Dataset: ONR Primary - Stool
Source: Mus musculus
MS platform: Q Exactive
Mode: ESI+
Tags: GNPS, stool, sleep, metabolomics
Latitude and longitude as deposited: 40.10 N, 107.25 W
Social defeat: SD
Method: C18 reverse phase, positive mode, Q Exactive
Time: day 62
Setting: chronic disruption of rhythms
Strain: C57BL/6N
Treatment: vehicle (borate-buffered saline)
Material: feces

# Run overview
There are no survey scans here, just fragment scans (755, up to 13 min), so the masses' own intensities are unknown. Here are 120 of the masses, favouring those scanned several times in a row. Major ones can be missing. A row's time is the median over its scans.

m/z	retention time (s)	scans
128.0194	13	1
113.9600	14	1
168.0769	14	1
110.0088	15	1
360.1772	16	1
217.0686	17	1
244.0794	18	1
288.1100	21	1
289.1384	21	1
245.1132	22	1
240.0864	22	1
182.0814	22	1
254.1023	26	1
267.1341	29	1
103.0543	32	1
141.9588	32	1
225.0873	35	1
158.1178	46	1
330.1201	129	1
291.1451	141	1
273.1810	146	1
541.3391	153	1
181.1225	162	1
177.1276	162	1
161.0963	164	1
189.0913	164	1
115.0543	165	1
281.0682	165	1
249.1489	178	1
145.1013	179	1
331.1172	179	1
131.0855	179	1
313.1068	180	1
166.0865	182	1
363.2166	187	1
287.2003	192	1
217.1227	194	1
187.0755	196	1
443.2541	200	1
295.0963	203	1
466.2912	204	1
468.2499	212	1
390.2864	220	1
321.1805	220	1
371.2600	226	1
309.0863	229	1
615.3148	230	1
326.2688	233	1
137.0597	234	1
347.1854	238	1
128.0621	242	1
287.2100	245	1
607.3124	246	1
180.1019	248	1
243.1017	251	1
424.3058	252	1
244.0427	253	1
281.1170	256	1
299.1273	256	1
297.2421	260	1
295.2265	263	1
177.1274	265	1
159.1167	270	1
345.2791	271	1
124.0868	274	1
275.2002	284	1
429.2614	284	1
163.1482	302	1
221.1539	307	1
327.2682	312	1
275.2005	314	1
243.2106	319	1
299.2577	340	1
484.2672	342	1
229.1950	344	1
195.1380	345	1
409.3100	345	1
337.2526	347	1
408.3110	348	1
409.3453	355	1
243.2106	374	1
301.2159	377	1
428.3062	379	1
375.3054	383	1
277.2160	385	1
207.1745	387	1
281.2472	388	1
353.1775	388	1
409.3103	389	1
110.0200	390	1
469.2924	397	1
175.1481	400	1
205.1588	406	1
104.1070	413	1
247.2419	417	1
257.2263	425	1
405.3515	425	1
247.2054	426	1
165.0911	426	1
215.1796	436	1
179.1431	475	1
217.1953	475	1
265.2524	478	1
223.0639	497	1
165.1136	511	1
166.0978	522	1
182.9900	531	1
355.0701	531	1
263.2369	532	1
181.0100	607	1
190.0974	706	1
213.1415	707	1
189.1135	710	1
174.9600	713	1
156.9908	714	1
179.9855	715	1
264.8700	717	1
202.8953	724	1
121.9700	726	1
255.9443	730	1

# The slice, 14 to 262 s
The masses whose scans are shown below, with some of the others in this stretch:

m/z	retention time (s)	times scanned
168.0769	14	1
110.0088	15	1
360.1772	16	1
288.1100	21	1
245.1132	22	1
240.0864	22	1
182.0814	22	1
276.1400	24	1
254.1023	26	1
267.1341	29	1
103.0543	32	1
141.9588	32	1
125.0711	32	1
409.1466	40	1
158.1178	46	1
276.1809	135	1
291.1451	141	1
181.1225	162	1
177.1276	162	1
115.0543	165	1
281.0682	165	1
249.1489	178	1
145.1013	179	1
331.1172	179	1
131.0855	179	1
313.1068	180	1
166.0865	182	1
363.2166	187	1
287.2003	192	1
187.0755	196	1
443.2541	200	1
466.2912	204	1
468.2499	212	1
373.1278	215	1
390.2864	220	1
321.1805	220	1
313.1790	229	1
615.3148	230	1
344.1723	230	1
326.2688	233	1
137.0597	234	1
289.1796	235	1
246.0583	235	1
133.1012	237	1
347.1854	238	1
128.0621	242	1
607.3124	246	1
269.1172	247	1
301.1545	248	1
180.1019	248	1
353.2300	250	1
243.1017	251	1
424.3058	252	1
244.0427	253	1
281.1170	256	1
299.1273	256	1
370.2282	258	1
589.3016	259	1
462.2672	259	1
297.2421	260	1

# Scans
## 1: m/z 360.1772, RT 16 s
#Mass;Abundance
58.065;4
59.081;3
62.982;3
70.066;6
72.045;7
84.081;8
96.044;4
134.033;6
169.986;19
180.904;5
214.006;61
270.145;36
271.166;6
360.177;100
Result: Low-mass fragments fit 96.044 C5H6NO+, 84.081 C5H10N+, 72.045 C3H6NO+, 70.066 C4H8N+, 58.065 C3H8N+. No formula scored well. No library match.

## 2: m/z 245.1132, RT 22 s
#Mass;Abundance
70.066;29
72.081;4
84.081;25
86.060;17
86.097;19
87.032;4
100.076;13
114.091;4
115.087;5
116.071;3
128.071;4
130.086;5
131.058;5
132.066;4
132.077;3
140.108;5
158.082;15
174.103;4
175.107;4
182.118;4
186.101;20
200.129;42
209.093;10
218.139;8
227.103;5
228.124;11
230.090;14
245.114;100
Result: Ion C10H17N2O5+, likely [M+H]+ of C10H16N2O5; structure open. Likely class: Carboxylic acids and derivatives.
Structure candidates for C10H16N2O5 [M+H]+, most likely first:
  13% Palythine, COC1=C(N)CC(O)(CO)CC1=NCC(=O)O
  7% Prolylglutamic acid, O=C(O)CCC(NC(=O)C1CCCN1)C(=O)O
  80% not listed
Peak formulas, by exact mass:
  245.114 = C10H17N2O5+ precursor
  230.090 = C9H14N2O5+•
  227.103 = C10H15N2O4+
  209.093 = C10H13N2O3+
  175.107 = C7H15N2O3+
  158.082 = C7H12NO3+
  140.108 = C8H14NO+
  132.066 = C5H10NO3+
  130.086 = C6H12NO2+
  128.071 = C6H10NO2+
  116.071 = C5H10NO2+
  115.087 = C5H11N2O+
  114.091 = C6H12NO+
  100.076 = C5H10NO+
  86.097 = C5H12N+
  86.060 = C4H8NO+
  84.081 = C5H10N+
  72.081 = C4H10N+
  70.066 = C4H8N+

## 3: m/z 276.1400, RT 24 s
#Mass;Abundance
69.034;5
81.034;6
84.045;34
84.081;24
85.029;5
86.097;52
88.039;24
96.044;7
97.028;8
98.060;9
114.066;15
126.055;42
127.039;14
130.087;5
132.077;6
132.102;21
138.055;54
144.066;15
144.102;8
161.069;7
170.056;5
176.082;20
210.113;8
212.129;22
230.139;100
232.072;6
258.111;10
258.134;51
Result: Low-mass fragments fit 132.102 C6H14NO2+, 130.087 C6H12NO2+, 98.060 C5H8NO+, 86.097 C5H12N+, 84.081 C5H10N+, 84.045 C4H6NO+, 81.034 C5H5O+, 69.034 C4H5O+. Commonly read as 86.097 (leucine or isoleucine immonium), 84.081 (lysine or pipecolate immonium), 84.045 (glutamate or glutamine fragment), though other structures fit. No formula scored well. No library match.

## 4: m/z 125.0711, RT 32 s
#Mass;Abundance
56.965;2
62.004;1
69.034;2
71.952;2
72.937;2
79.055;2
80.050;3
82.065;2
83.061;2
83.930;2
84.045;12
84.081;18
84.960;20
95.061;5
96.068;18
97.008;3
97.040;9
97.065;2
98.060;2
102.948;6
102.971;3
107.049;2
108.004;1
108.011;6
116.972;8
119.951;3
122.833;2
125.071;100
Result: Ion formula probably C6H9N2O+.

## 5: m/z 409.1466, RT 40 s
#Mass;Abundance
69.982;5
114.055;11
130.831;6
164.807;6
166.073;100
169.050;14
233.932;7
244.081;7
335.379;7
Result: Ion formula probably C16H21N6O7+. Another ion of the same compound would help confirm this.
Peak formulas, by exact mass:
  244.081 = C10H14NO6+
  169.050 = C8H9O4+
  166.073 = C6H8N5O+
  114.055 = C5H8NO2+

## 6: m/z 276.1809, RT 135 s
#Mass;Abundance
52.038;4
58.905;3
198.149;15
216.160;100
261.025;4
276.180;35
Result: Ion C13H26NO5+, likely [M+H]+ of C13H25NO5; structure open.
Peak formulas, by exact mass:
  276.180 = C13H26NO5+ precursor
  216.160 = C11H22NO3+
  198.149 = C11H20NO2+

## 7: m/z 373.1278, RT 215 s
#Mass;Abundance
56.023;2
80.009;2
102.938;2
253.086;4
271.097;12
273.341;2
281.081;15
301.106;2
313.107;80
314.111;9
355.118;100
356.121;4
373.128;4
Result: Ion C20H21O7+, likely [M+H]+ of C20H20O7; structure open.
Peak formulas, by exact mass:
  373.128 = C20H21O7+ precursor
  355.118 = C20H19O6+
  313.107 = C18H17O5+
  281.081 = C17H13O4+
  271.097 = C16H15O4+

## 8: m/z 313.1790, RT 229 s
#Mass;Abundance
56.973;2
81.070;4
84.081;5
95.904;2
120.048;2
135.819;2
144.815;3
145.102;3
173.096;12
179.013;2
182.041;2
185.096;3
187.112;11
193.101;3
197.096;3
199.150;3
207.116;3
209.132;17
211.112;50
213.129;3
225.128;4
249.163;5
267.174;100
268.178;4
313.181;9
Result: The ion is C20H25O3+.
Peak formulas, by exact mass:
  313.181 = C20H25O3+ precursor
  267.174 = C19H23O+
  249.163 = C19H21+
  211.112 = C15H15O+
  209.132 = C16H17+
  187.112 = C13H15O+
  173.096 = C12H13O+

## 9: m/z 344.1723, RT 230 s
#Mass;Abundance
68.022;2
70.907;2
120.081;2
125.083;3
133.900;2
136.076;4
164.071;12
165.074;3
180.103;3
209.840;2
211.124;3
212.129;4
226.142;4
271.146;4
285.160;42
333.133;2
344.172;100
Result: Low-mass fragments fit 136.076 C8H10NO+, 120.081 C8H10N+. No formula scored well. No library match.

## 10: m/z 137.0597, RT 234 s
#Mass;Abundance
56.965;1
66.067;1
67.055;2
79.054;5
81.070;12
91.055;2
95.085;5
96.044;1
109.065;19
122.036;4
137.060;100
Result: The ion is C8H9O2+.
Peak formulas, by exact mass:
  137.060 = C8H9O2+ precursor
  122.036 = C7H6O2+•
  109.065 = C7H9O+
  91.055 = C7H7+
  81.070 = C6H9+
  79.054 = C6H7+
  67.055 = C5H7+

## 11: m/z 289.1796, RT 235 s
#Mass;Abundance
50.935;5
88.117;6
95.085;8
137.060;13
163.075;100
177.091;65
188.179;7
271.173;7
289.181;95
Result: The ion is C18H25O3+.
Peak formulas, by exact mass:
  289.181 = C18H25O3+ precursor
  177.091 = C11H13O2+
  163.075 = C10H11O2+
  137.060 = C8H9O2+
  95.085 = C7H11+

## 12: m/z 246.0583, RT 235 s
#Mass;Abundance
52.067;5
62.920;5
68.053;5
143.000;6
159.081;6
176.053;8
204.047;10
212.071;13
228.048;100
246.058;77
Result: Ion C13H12NO2S+, likely [M+H]+ of C13H11NO2S; structure open.
Peak formulas, by exact mass:
  246.058 = C13H12NO2S+ precursor
  228.048 = C13H10NOS+
  212.071 = C13H10NO2+
  204.047 = C11H10NOS+
  176.053 = C10H10NS+
  159.081 = C11H11O+

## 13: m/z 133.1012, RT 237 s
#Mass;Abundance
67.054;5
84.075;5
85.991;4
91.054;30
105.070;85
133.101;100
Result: The ion is C10H13+.
Peak formulas, by exact mass:
  133.101 = C10H13+ precursor
  105.070 = C8H9+
  91.054 = C7H7+
  67.054 = C5H7+

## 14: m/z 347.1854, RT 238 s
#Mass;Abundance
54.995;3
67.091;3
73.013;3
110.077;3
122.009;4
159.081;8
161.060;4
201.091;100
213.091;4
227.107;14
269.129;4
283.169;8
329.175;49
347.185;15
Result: The ion is C20H27O5+. Likely class: Prenol lipids.
Peak formulas, by exact mass:
  347.185 = C20H27O5+ precursor
  329.175 = C20H25O4+
  283.169 = C19H23O2+
  227.107 = C15H15O2+
  201.091 = C13H13O2+
  161.060 = C10H9O2+
  159.081 = C11H11O+

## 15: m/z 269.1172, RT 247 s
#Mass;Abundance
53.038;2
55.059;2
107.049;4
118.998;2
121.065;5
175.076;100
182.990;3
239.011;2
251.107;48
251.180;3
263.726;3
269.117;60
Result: The ion is C17H17O3+.
Peak formulas, by exact mass:
  269.117 = C17H17O3+ precursor
  251.107 = C17H15O2+
  175.076 = C11H11O2+
  121.065 = C8H9O+
  107.049 = C7H7O+

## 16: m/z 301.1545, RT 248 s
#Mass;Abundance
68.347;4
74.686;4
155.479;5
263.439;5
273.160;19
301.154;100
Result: Ion formula probably C17H21N2O3+. A better scan would help confirm this.
Peak formulas, by exact mass:
  301.154 = C17H21N2O3+ precursor
  273.160 = C16H21N2O2+

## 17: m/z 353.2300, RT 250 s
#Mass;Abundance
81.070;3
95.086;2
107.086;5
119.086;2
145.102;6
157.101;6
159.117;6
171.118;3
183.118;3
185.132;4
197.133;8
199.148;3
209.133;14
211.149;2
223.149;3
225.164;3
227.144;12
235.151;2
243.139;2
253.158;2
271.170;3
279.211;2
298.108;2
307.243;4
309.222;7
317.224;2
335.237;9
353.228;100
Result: Low-mass fragments fit 171.118 C13H15+, 159.117 C12H15+, 157.101 C12H13+, 145.102 C11H13+, 119.086 C9H11+, 107.086 C8H11+, 95.086 C7H11+, 81.070 C6H9+. No formula scored well. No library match.

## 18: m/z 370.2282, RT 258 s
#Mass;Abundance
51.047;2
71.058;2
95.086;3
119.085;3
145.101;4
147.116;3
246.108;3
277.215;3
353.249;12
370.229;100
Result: Low-mass fragments fit 145.101 C11H13+, 119.085 C9H11+, 95.086 C7H11+. No formula scored well. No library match.

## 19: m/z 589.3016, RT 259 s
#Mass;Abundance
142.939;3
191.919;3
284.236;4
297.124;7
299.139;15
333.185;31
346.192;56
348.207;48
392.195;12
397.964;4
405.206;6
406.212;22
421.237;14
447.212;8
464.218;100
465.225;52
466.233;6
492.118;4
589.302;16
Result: Ion C33H41N4O6+, likely [M+H]+ of C33H40N4O6; structure open. Likely class: Tetrapyrroles and derivatives.
Structure candidates for C33H40N4O6 [M+H]+, most likely first:
  10% CC=C1C(=CC2=NC(=Cc3[nH]c(CC4NC(=O)C(CC)=C4C)c(C)c3CCC(=O)O)C(CCC(=O)O)=C2C)NC(=O)C1C (in silico)
  90% not listed
Peak formulas, by exact mass:
  589.302 = C33H41N4O6+ precursor
  466.233 = C26H32N3O5+
  465.225 = C26H31N3O5+•
  464.218 = C26H30N3O5+
  406.212 = C24H28N3O3+
  405.206 = C26H29O4+
  392.195 = C20H28N2O6+•
  348.207 = C22H26N3O+
  346.192 = C22H24N3O+
  333.185 = C23H25O2+
  299.139 = C17H19N2O3+
  297.124 = C17H17N2O3+

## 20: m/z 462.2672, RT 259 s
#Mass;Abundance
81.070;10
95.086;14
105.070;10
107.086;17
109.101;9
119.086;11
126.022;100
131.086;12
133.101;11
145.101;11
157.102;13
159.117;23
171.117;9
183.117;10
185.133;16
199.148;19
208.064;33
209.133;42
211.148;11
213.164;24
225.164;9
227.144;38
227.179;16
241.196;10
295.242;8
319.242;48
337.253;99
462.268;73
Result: Ion formula probably C26H40NO4S+.
Peak formulas, by exact mass:
  462.268 = C26H40NO4S+ precursor
  337.253 = C24H33O+
  319.242 = C24H31+
  295.242 = C22H31+
  241.196 = C18H25+
  227.179 = C17H23+
  227.144 = C16H19O+
  225.164 = C17H21+
  213.164 = C16H21+
  211.148 = C16H19+
  209.133 = C16H17+
  208.064 = C7H14NO4S+
  199.148 = C15H19+
  185.133 = C14H17+
  183.117 = C14H15+
  171.117 = C13H15+
  159.117 = C12H15+
  157.102 = C12H13+
  145.101 = C11H13+
  133.101 = C10H13+
  131.086 = C10H11+
  126.022 = C2H8NO3S+
  119.086 = C9H11+
  109.101 = C8H13+
  107.086 = C8H11+
  105.070 = C8H9+
  95.086 = C7H11+
  81.070 = C6H9+

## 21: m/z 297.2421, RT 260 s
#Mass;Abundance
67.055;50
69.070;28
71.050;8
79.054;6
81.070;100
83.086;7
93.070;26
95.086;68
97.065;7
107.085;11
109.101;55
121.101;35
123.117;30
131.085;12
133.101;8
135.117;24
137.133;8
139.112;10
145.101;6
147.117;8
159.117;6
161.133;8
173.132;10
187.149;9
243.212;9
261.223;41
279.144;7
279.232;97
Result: Tentatively the lipid FA 18:1;O2 (C18H34O4, [M+H-H2O]+).
Peak formulas, by exact mass:
  279.232 = C18H31O2+
  261.223 = C18H29O+
  161.133 = C12H17+
  159.117 = C12H15+
  147.117 = C11H15+
  145.101 = C11H13+
  139.112 = C9H15O+
  137.133 = C10H17+
  135.117 = C10H15+
  133.101 = C10H13+
  131.085 = C10H11+
  123.117 = C9H15+
  121.101 = C9H13+
  109.101 = C8H13+
  107.085 = C8H11+
  97.065 = C6H9O+
  95.086 = C7H11+
  93.070 = C7H9+
  83.086 = C6H11+
  81.070 = C6H9+
  79.054 = C6H7+
  71.050 = C4H7O+
  69.070 = C5H9+
  67.055 = C5H7+

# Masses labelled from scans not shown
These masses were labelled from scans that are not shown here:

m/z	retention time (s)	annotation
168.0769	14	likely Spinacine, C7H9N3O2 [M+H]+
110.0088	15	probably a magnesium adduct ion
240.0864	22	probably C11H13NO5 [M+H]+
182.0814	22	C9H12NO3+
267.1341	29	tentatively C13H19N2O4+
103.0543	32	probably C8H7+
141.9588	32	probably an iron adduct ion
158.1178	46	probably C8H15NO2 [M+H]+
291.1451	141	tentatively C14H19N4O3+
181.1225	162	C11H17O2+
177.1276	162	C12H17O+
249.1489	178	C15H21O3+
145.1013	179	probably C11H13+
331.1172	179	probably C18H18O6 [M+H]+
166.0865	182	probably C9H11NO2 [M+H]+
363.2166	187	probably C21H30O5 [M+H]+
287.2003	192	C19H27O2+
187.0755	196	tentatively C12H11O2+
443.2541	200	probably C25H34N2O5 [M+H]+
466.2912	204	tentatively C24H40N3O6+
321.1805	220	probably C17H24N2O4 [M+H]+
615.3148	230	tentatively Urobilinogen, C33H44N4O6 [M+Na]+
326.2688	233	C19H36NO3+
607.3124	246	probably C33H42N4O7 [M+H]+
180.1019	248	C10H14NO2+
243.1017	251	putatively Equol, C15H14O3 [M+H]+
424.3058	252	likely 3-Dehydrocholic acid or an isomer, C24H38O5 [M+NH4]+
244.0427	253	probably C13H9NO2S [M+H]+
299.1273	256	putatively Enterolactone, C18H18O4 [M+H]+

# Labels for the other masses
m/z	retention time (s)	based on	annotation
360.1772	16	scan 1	unknown
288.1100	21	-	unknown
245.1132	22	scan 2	probably C10H16N2O5 [M+H]+
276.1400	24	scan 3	unknown
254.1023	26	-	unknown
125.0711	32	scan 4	tentatively C6H9N2O+
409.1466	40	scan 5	tentatively C16H21N6O7+
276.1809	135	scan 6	probably C13H25NO5 [M+H]+
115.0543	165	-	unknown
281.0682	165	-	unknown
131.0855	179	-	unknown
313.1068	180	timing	probably [M+H-H2O]+ of the molecule that gives 331.1172 (C18H18O6)
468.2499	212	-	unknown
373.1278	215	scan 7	probably C20H20O7 [M+H]+
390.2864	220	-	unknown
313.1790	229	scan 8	C20H25O3+
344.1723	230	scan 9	unknown
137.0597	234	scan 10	C8H9O2+
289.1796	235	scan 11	C18H25O3+
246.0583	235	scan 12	probably C13H11NO2S [M+H]+
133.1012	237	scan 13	C10H13+
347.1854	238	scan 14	C20H27O5+
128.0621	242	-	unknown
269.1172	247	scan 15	C17H17O3+
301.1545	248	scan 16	tentatively C17H21N2O3+
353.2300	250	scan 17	unknown
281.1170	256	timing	probably [M+H-H2O]+ of the molecule that gives 299.1273 (putatively Enterolactone)
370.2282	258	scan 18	unknown
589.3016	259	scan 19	probably C33H40N4O6 [M+H]+
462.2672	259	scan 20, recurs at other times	tentatively C26H40NO4S+ (perhaps background, or a peak's tail)
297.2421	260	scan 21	tentatively FA 18:1;O2, C18H34O4 [M+H-H2O]+

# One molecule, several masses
- At 179 s, 2 masses probably come from one molecule, C18H18O6: 331.1172 [M+H]+ and 313.1068 [M+H-H2O]+.
- At 256 s, 2 masses probably come from one molecule, putatively Enterolactone (C18H18O4): 299.1273 [M+H]+ and 281.1170 [M+H-H2O]+.